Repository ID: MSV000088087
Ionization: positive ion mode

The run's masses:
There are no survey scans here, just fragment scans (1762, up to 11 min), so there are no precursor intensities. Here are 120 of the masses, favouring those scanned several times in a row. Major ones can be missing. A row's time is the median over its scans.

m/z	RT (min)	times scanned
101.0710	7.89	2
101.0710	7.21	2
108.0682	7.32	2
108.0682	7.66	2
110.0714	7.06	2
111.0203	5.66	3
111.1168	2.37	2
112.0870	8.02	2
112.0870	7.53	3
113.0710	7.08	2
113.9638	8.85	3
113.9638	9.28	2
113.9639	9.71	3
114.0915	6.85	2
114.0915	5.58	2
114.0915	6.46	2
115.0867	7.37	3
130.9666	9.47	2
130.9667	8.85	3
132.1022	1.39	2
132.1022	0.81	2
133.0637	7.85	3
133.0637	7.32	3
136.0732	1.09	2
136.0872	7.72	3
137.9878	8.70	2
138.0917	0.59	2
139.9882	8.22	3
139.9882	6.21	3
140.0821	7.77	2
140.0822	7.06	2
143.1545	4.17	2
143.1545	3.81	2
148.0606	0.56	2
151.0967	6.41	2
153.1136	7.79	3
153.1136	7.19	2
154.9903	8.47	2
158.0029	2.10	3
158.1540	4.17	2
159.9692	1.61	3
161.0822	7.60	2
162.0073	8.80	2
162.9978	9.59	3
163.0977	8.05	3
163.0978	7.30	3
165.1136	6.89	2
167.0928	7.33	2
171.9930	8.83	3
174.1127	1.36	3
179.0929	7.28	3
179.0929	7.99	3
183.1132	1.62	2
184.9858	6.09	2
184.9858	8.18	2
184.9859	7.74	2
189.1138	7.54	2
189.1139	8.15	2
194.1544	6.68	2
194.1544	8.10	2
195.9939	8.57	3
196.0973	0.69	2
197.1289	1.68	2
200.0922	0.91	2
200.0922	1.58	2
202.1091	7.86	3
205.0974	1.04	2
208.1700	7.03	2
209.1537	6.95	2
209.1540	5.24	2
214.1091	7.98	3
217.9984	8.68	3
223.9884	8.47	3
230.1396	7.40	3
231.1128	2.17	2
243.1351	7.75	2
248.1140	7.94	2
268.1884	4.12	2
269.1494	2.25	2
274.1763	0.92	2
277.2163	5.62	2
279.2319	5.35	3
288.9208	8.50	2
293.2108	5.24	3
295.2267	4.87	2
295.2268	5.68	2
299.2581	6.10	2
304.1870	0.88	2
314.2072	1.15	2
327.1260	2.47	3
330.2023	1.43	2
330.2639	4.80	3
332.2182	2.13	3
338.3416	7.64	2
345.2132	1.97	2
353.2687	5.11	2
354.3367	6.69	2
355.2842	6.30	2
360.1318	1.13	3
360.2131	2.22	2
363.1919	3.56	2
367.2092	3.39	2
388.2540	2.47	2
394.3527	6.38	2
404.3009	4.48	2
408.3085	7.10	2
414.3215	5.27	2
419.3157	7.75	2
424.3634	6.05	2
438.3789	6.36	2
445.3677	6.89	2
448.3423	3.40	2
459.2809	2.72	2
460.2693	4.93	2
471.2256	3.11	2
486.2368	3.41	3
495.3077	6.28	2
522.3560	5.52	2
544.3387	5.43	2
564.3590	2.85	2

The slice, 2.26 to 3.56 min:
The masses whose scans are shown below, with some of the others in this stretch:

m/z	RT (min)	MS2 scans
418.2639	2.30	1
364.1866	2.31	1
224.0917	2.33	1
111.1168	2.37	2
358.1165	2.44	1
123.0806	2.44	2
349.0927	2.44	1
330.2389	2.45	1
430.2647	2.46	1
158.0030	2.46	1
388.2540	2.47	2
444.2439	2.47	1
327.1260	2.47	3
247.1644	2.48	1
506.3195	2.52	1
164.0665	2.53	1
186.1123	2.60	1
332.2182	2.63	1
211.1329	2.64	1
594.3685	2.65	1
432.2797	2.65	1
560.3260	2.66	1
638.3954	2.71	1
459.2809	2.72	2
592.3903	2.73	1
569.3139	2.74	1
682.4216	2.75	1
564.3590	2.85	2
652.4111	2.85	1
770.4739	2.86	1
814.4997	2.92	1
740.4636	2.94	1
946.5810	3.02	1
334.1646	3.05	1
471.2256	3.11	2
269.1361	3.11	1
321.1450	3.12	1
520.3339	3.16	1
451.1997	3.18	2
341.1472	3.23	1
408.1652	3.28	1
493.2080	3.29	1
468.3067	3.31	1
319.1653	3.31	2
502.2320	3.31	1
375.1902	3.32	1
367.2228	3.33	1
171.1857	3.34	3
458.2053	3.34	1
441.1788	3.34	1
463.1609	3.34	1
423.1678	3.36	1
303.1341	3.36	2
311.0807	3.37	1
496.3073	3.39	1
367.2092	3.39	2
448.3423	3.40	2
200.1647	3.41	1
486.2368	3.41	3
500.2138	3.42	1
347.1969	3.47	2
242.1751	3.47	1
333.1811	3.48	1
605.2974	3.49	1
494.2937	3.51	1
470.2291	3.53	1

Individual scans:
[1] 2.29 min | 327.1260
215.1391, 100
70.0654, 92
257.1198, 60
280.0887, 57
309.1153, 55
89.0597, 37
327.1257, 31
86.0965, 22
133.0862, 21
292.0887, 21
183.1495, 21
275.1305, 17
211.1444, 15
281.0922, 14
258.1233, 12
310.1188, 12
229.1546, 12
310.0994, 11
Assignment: Best ion formula, uncertain: C19H20ClN2O+. Estimated probability 0.52.
Annotated peaks: 70.0654 C4H8N+; 86.0965 C5H12N+; 257.1198 C19H15N+•; 280.0887 C18H15ClN+ loss of CH5NO; 292.0887 C19H15ClN+ loss of H2O + NH3; 309.1153 C19H18ClN2+ loss of H2O; 310.0994 C19H17ClNO+ loss of NH3; 327.1257 C19H20ClN2O+ precursor
Structure candidates for C19H19ClN2O [M+H]+, most likely first: OC1Cc2cccnc2C(=C2CCNCC2)c2ccc(Cl)cc21, p=0.38; OC1Cc2cc(Cl)ccc2C(=C2CCNCC2)c2ncccc21, p=0.04; something else, p=0.58

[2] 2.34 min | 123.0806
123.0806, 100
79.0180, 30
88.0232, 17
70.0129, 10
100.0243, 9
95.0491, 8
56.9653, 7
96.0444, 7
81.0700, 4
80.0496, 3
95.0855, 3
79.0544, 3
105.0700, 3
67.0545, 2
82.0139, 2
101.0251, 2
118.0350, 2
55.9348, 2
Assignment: Ion C8H11O+, likely [M+H]+ of C8H10O; structure open.

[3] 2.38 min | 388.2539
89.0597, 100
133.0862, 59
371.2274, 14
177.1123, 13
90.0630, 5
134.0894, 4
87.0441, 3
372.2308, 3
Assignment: [M+NH4]+ of C16H34O9, probably Octaethylene glycol, OCCOCCOCCOCCOCCOCCOCCOCCO. Estimated probability 0.90.
Annotated peaks: 89.0597 C4H9O2+ (piece *CCOCCO); 133.0862 C6H13O3+ (piece *CCOCCOCCO); 177.1123 C8H17O4+ (piece *CCOCCOCCOCCO); 371.2274 C16H35O9+ loss of NH3
Structure candidates for C16H34O9 [M+NH4]+, most likely first: Octaethylene glycol, OCCOCCOCCOCCOCCOCCOCCOCCO, p=0.90; something else, p=0.10

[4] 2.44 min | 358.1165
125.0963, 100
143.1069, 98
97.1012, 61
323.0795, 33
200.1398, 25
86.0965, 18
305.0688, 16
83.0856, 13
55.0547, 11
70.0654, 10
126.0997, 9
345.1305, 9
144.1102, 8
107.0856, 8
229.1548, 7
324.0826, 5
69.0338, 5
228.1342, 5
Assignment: Ranked ion formulas (unconfirmed): C12H24NO9S+ 0.58. If C12H24NO9S+: fragments: 323.0795 C12H19O8S+, 305.0688 C12H17O7S+, 143.1069 C8H15O2+, 125.0963 C8H13O+, 107.0856 C8H11+, 97.1012 C7H13+, 86.0965 C5H12N+, 83.0856 C6H11+, 70.0654 C4H8N+, 69.0338 C4H5O+, 55.0547 C4H7+. Losses from the precursor: H2O + NH3 to 323.0795.

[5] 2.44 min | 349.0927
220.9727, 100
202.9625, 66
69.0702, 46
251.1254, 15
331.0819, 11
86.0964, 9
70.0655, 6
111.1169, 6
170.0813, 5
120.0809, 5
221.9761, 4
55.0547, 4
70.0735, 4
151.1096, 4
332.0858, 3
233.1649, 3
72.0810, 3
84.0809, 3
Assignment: Ion C12H22NaO8S+, likely [M+Na]+ of C12H22O8S; structure open. Estimated probability 0.85.
Annotated peaks: 69.0702 C5H9+; 111.1169 C8H15+; 202.9625 C4H4NaO6S+; 220.9727 C4H6NaO7S+; 251.1254 C12H20NaO4+ loss of H2O4S; 331.0819 C12H20NaO7S+ loss of H2O

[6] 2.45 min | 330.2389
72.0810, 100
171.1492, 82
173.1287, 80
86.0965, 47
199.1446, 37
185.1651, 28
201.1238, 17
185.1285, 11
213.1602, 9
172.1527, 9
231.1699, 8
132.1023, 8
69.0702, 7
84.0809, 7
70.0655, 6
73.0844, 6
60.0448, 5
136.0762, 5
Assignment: Ion C16H32N3O4+, likely [M+H]+ of C16H31N3O4; structure open. Estimated probability 0.92.
Annotated peaks: 60.0448 C2H6NO+; 69.0702 C5H9+; 70.0655 C4H8N+; 72.0810 C4H10N+; 84.0809 C5H10N+; 86.0965 C5H12N+; 132.1023 C6H14NO2+; 136.0762 C8H10NO+; 171.1492 C9H19N2O+; 173.1287 C8H17N2O2+; 185.1285 C9H17N2O2+; 185.1651 C10H21N2O+; 199.1446 C10H19N2O2+; 201.1238 C9H17N2O3+; 213.1602 C11H21N2O2+; 231.1699 C11H23N2O3+ loss of C5H9NO
Structure candidates for C16H31N3O4 [M+H]+, most likely first: Val-Val-Leu, CC(C)CC(NC(=O)C(NC(=O)C(N)C(C)C)C(C)C)C(=O)O, p=0.29; Val-Val-Ile, CCC(C)C(NC(=O)C(NC(=O)C(N)C(C)C)C(C)C)C(=O)O, p=0.18; something else, p=0.53

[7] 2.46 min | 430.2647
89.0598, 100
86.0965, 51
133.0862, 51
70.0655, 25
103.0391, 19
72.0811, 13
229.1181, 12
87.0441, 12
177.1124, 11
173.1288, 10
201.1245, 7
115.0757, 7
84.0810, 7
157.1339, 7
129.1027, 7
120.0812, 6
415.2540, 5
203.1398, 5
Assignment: Best ion formula, uncertain: C18H40NO10+. Estimated probability 0.83.
Annotated peaks: 87.0441 C4H7O2+; 89.0598 C4H9O2+; 103.0391 C4H7O3+; 115.0757 C6H11O2+; 133.0862 C6H13O3+; 177.1124 C8H17O4+

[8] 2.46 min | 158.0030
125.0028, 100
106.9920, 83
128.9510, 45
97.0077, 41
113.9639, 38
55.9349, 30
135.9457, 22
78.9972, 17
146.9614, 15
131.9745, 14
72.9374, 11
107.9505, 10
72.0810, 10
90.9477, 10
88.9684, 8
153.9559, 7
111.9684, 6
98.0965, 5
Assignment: Probably not a sample metabolite as such: iron adduct ion, FeC5H10O2+. A better scan would help confirm this. Estimated probability 0.95.

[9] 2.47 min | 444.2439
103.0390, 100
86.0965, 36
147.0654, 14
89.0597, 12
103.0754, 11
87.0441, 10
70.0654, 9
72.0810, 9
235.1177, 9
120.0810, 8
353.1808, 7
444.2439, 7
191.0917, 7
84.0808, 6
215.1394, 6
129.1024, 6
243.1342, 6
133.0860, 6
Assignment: Best ion formula, uncertain: C18H38NO11+. Estimated probability 0.83.
Annotated peaks: 87.0441 C4H7O2+; 89.0597 C4H9O2+; 103.0390 C4H7O3+; 103.0754 C5H11O2+; 133.0860 C6H13O3+; 147.0654 C6H11O4+; 191.0917 C8H15O5+; 235.1177 C10H19O6+; 353.1808 C15H29O9+ loss of C3H9NO2; 444.2439 C18H38NO11+ precursor

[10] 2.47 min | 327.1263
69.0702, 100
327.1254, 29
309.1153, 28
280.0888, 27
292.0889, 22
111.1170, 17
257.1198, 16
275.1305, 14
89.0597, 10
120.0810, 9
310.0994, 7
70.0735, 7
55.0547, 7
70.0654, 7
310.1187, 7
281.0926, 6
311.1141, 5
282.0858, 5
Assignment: Ion C19H20ClN2O+, likely [M+H]+ of C19H19ClN2O; structure open. A better scan would help confirm this. Estimated probability 0.90.
Annotated peaks: 55.0547 C4H7+; 69.0702 C5H9+; 70.0654 C4H8N+; 111.1170 C8H15+; 120.0810 C8H10N+; 257.1198 C19H15N+•; 280.0888 C18H15ClN+ loss of CH5NO; 292.0889 C19H15ClN+ loss of H2O + NH3; 309.1153 C19H18ClN2+ loss of H2O; 310.0994 C19H17ClNO+ loss of NH3; 327.1254 C19H20ClN2O+ precursor
Structure candidates for C19H19ClN2O [M+H]+, most likely first: OC1Cc2cccnc2C(=C2CCNCC2)c2ccc(Cl)cc21, p=0.09; OC1Cc2cc(Cl)ccc2C(=C2CCNCC2)c2ncccc21, p=0.08; [O-][n+]1cccc2c1C(=C1CCNCC1)c1ccc(Cl)cc1CC2, p=0.03; OC1(C2CCNCC2)c2ccc(Cl)cc2C=Cc2cccnc21, p=0.03; something else, p=0.77

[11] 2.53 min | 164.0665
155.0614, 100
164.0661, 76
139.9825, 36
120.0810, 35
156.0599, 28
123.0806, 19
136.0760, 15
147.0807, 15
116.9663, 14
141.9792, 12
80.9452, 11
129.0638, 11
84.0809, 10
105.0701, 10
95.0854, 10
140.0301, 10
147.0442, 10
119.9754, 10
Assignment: Fragments with one fitting formula: 105.0701 C8H9+, 95.0854 C7H11+, 84.0809 C5H10N+.

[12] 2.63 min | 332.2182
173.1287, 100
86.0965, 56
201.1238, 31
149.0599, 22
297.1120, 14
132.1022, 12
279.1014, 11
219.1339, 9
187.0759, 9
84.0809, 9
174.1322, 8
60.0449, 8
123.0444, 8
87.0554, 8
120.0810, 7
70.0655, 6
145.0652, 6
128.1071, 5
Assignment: [M+H]+ of C15H29N3O5; a weak lead is Ser-Ile-Ile, CCC(C)C(NC(=O)C(NC(=O)C(N)CO)C(C)CC)C(=O)O or something close to it. Estimated probability 0.51.
Annotated peaks: 60.0449 C2H6NO+; 70.0655 C4H8N+; 84.0809 C5H10N+; 86.0965 C5H12N+; 87.0554 C3H7N2O+; 120.0810 C8H10N+; 123.0444 C7H7O2+; 128.1071 C7H14NO+; 132.1022 C6H14NO2+; 145.0652 C10H9O+; 149.0599 C9H9O2+; 173.1287 C8H17N2O2+; 201.1238 C9H17N2O3+; 219.1339 C9H19N2O4+
Structure candidates for C15H29N3O5 [M+H]+, most likely first: Ser-Ile-Ile, CCC(C)C(NC(=O)C(NC(=O)C(N)CO)C(C)CC)C(=O)O, p=0.09; Ser-Leu-Leu, CC(C)CC(NC(=O)C(CC(C)C)NC(=O)C(N)CO)C(=O)O, p=0.04; Ser-Ile-Leu, CCC(C)C(NC(=O)C(N)CO)C(=O)NC(CC(C)C)C(=O)O, p=0.03; something else, p=0.84

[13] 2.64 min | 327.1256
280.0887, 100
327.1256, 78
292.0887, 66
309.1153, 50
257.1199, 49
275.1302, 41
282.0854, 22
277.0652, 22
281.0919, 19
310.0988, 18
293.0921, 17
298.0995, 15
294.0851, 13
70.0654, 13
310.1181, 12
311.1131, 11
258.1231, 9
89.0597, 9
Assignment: [M+H]+ of C19H19ClN2O; a weak lead is OC1Cc2cccnc2C(=C2CCNCC2)c2ccc(Cl)cc21 or something close to it. Estimated probability 0.51. Class: Benzazepines.
Annotated peaks: 70.0654 C4H8N+; 257.1199 C19H15N+•; 275.1302 C19H17NO+•; 277.0652 C18H12ClN+•; 280.0887 C18H15ClN+ loss of CH5NO; 292.0887 C19H15ClN+ loss of H2O + NH3; 298.0995 C18H17ClNO+ loss of CH3N; 309.1153 C19H18ClN2+ loss of H2O; 310.0988 C19H17ClNO+ loss of NH3; 327.1256 C19H20ClN2O+ precursor
Structure candidates for C19H19ClN2O [M+H]+, most likely first: OC1Cc2cccnc2C(=C2CCNCC2)c2ccc(Cl)cc21, p=0.11; OC1Cc2cc(Cl)ccc2C(=C2CCNCC2)c2ncccc21, p=0.09; [O-][n+]1cccc2c1C(=C1CCNCC1)c1ccc(Cl)cc1CC2, p=0.04; OC1(C2CCNCC2)c2ccc(Cl)cc2C=Cc2cccnc21, p=0.03; something else, p=0.73

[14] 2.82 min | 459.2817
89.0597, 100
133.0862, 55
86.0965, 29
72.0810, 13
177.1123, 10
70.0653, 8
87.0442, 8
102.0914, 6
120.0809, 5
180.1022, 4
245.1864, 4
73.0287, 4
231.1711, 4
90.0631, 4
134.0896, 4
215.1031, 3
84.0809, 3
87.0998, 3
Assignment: Ranked ion formulas (unconfirmed): C21H39N4O7+ 0.12. Fragments with one fitting formula: 133.0862 C6H13O3+, 102.0914 C5H12NO+, 89.0597 C4H9O2+, 87.0442 C4H7O2+, 86.0965 C5H12N+, 72.0810 C4H10N+, 70.0653 C4H8N+.

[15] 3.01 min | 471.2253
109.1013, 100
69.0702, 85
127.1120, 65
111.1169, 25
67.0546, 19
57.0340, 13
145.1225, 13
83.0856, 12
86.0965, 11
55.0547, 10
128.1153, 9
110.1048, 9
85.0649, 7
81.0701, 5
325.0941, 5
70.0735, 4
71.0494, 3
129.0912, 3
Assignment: Ranked ion formulas (unconfirmed): C27H32N2NaO4+ 0.09. Fragments with one fitting formula: 145.1225 C8H17O2+, 127.1120 C8H15O+, 111.1169 C8H15+, 109.1013 C8H13+, 86.0965 C5H12N+, 85.0649 C5H9O+, 83.0856 C6H11+, 69.0702 C5H9+, 67.0546 C5H7+, 57.0340 C3H5O+, 55.0547 C4H7+.

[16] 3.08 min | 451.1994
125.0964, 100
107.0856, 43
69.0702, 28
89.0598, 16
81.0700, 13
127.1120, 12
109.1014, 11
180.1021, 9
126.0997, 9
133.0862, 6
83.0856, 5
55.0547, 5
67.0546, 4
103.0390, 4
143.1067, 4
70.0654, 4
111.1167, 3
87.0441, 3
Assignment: Ranked ion formulas (unconfirmed): C23H32ClN2O5+ 0.09. Fragments with one fitting formula: 133.0862 C6H13O3+, 127.1120 C8H15O+, 125.0964 C8H13O+, 109.1014 C8H13+, 107.0856 C8H11+, 89.0598 C4H9O2+, 83.0856 C6H11+, 81.0700 C6H9+, 69.0702 C5H9+.

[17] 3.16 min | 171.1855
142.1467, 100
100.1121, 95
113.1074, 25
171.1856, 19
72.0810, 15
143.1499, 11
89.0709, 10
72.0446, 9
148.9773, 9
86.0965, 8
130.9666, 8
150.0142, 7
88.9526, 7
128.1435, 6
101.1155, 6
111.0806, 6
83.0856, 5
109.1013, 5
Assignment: Ion C10H23N2+, likely [M+H]+ of C10H22N2; structure open. Estimated probability 0.88.
Annotated peaks: 72.0810 C4H10N+ loss of C6H13N; 83.0856 C6H11+ loss of C4H12N2; 86.0965 C5H12N+ loss of C5H11N; 100.1121 C6H14N+ loss of C4H9N; 113.1074 C6H13N2+ loss of C4H10; 128.1435 C8H18N+ loss of C2H5N; 171.1856 C10H23N2+ precursor
Structure candidates for C10H22N2 [M+H]+, most likely first: N,N,N',N'-tetraethylethene-1,2-diamine, CCN(C=CN(CC)CC)CC, p=0.15; something else, p=0.85

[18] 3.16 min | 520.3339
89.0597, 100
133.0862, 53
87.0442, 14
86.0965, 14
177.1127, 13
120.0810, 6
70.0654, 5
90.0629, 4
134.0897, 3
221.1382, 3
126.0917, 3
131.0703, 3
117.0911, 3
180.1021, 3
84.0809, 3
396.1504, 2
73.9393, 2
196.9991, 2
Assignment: Best ion formula, uncertain: C22H50NO12+. Estimated probability 0.79.
Annotated peaks: 87.0442 C4H7O2+; 89.0597 C4H9O2+; 133.0862 C6H13O3+; 177.1127 C8H17O4+

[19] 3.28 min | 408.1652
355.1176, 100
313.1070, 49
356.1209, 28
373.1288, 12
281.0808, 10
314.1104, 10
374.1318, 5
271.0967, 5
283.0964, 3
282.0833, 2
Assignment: [M+NH4]+ of C20H22O8; best candidate, uncertain: COc1cc(CCC(=O)O)cc(-c2cc(CCC(=O)O)cc(OC)c2O)c1O. Estimated probability 0.64.
Annotated peaks: 271.0967 C16H15O4+; 281.0808 C17H13O4+; 313.1070 C18H17O5+; 355.1176 C20H19O6+ loss of 2 H2O + NH3; 373.1288 C20H21O7+ loss of H2O + NH3
Structure candidates for C20H22O8 [M+NH4]+, most likely first: COc1cc(CCC(=O)O)cc(-c2cc(CCC(=O)O)cc(OC)c2O)c1O, p=0.64; something else, p=0.36

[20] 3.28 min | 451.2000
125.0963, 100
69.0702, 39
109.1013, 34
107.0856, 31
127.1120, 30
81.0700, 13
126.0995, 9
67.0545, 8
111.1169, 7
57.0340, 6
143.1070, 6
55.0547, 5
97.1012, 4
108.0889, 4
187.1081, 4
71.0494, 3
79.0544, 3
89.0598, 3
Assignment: Ranked ion formulas (unconfirmed): C20H35O9S+ 0.18. Fragments with one fitting formula: 143.1070 C8H15O2+, 127.1120 C8H15O+, 125.0963 C8H13O+, 111.1169 C8H15+, 109.1013 C8H13+, 107.0856 C8H11+, 81.0700 C6H9+, 69.0702 C5H9+, 67.0545 C5H7+, 57.0340 C3H5O+.

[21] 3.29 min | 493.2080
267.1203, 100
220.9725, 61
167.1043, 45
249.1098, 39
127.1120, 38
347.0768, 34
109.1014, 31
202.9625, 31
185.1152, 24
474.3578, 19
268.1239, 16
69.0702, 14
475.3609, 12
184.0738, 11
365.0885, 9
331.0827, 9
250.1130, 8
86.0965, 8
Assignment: Best ion formula, uncertain: C20H38NaO10S+. Estimated probability 0.74.
Annotated peaks: 69.0702 C5H9+; 109.1014 C8H13+; 127.1120 C8H15O+; 167.1043 C8H16NaO2+; 185.1152 C8H18NaO3+; 202.9625 C4H4NaO6S+; 220.9725 C4H6NaO7S+; 331.0827 C12H20NaO7S+; 347.0768 C12H20NaO8S+; 365.0885 C12H22NaO9S+

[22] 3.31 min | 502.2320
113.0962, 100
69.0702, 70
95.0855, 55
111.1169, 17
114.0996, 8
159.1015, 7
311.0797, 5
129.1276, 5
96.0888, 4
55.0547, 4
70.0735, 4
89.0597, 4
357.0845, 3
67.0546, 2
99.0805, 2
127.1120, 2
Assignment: Ranked ion formulas (unconfirmed): C20H40NO11S+ 0.16. Fragments with one fitting formula: 159.1015 C8H15O3+, 129.1276 C8H17O+, 113.0962 C7H13O+, 111.1169 C8H15+, 95.0855 C7H11+, 69.0702 C5H9+.

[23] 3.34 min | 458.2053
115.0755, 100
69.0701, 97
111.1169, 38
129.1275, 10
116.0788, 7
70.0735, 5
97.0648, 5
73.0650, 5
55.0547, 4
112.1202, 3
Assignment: Ranked ion formulas (unconfirmed): C18H36NO10S+ 0.17. Fragments with one fitting formula: 129.1275 C8H17O+, 115.0755 C6H11O2+, 111.1169 C8H15+, 97.0648 C6H9O+, 73.0650 C4H9O+, 69.0701 C5H9+.

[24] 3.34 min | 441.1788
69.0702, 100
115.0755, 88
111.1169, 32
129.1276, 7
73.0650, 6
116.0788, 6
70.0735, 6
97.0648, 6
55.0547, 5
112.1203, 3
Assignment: Ranked ion formulas (unconfirmed): C21H30ClN2O6+ 0.16. Fragments with one fitting formula: 129.1276 C8H17O+, 115.0755 C6H11O2+, 111.1169 C8H15+, 97.0648 C6H9O+, 73.0650 C4H9O+, 69.0702 C5H9+, 55.0547 C4H7+.

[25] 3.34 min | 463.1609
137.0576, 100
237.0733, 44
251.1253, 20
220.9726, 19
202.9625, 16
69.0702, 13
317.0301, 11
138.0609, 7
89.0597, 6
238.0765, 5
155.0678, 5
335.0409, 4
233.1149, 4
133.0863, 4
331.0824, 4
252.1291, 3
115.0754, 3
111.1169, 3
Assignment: Fragments with one fitting formula: 89.0597 C4H9O2+, 69.0702 C5H9+.

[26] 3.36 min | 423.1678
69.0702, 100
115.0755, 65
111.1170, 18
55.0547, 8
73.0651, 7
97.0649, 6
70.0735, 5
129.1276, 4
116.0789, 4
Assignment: Ranked ion formulas (unconfirmed): C25H24N2NaO3+ 0.15; C18H31O9S+ 0.15. Fragments with one fitting formula: 115.0755 C6H11O2+, 111.1170 C8H15+, 97.0649 C6H9O+, 73.0651 C4H9O+, 69.0702 C5H9+, 55.0547 C4H7+.

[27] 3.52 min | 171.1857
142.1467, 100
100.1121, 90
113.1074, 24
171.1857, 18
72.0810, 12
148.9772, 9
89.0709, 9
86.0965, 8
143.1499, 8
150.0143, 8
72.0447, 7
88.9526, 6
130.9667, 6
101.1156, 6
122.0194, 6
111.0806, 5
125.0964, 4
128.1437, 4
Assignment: Ion C10H23N2+, likely [M+H]+ of C10H22N2; structure open. Estimated probability 0.88.
Annotated peaks: 72.0810 C4H10N+ loss of C6H13N; 86.0965 C5H12N+ loss of C5H11N; 100.1121 C6H14N+ loss of C4H9N; 113.1074 C6H13N2+ loss of C4H10; 171.1857 C10H23N2+ precursor
Structure candidates for C10H22N2 [M+H]+, most likely first: N,N,N',N'-tetraethylethene-1,2-diamine, CCN(C=CN(CC)CC)CC, p=0.15; something else, p=0.85

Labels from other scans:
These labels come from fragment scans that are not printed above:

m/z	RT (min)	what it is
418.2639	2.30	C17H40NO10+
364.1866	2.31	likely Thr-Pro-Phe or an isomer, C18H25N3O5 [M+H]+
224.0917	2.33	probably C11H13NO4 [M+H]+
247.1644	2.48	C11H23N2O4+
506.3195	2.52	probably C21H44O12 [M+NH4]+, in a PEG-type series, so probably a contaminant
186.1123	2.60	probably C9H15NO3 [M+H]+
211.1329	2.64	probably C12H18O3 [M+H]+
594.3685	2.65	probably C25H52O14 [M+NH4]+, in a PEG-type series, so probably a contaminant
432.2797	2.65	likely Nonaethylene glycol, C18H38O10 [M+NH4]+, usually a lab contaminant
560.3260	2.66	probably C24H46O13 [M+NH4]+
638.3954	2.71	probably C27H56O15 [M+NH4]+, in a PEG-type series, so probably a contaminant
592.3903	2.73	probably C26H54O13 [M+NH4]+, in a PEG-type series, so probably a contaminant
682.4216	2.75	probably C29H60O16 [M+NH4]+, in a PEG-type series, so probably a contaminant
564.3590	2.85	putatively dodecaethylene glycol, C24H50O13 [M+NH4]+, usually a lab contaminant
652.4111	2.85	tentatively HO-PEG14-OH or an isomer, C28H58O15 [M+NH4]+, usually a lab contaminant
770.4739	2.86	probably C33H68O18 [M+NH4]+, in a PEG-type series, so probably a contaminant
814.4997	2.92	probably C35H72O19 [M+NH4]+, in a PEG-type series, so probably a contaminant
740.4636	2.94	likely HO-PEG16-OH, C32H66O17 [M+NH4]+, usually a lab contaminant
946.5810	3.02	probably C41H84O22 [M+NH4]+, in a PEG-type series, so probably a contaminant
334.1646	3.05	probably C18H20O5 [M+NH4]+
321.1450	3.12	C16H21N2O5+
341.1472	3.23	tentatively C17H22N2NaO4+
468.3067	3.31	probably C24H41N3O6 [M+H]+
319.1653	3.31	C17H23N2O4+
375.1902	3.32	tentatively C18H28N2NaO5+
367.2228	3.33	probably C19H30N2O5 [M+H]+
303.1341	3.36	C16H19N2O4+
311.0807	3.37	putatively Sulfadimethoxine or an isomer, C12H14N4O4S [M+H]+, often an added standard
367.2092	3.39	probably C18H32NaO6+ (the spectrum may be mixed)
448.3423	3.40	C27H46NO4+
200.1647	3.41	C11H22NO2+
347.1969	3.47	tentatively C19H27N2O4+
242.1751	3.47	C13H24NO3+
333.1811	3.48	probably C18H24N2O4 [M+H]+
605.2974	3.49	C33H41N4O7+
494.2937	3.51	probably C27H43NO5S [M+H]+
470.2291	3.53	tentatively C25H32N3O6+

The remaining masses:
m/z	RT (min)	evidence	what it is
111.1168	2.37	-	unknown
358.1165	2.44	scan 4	unknown
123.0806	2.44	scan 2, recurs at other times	probably C8H10O [M+H]+ (perhaps background, or a peak's tail)
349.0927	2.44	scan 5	probably C12H22O8S [M+Na]+
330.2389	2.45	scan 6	probably C16H31N3O4 [M+H]+
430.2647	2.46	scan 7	tentatively C18H40NO10+
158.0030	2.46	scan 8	probably an iron adduct ion
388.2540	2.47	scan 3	likely Octaethylene glycol, C16H34O9 [M+NH4]+, usually a lab contaminant
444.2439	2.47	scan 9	tentatively C18H38NO11+
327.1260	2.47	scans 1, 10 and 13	tentatively OC1Cc2cccnc2C(=C2CCNCC2)c2ccc(Cl)cc21 or an isomer, C19H19ClN2O [M+H]+
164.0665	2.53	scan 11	unknown
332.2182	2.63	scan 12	tentatively Ser-Ile-Ile or an isomer, C15H29N3O5 [M+H]+
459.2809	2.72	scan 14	unknown
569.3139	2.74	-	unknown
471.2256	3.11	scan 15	unknown
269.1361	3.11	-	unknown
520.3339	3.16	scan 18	tentatively C22H50NO12+, in a PEG-type series, so probably a contaminant
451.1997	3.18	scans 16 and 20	unknown
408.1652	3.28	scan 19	tentatively COc1cc(CCC(=O)O)cc(-c2cc(CCC(=O)O)cc(OC)c2O)c1O, C20H22O8 [M+NH4]+
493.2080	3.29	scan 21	tentatively C20H38NaO10S+
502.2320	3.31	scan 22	unknown
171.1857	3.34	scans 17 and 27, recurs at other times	probably C10H22N2 [M+H]+ (perhaps background, or a peak's tail)
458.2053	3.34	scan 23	unknown
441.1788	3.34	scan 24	unknown
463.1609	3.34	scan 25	unknown
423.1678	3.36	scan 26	unknown
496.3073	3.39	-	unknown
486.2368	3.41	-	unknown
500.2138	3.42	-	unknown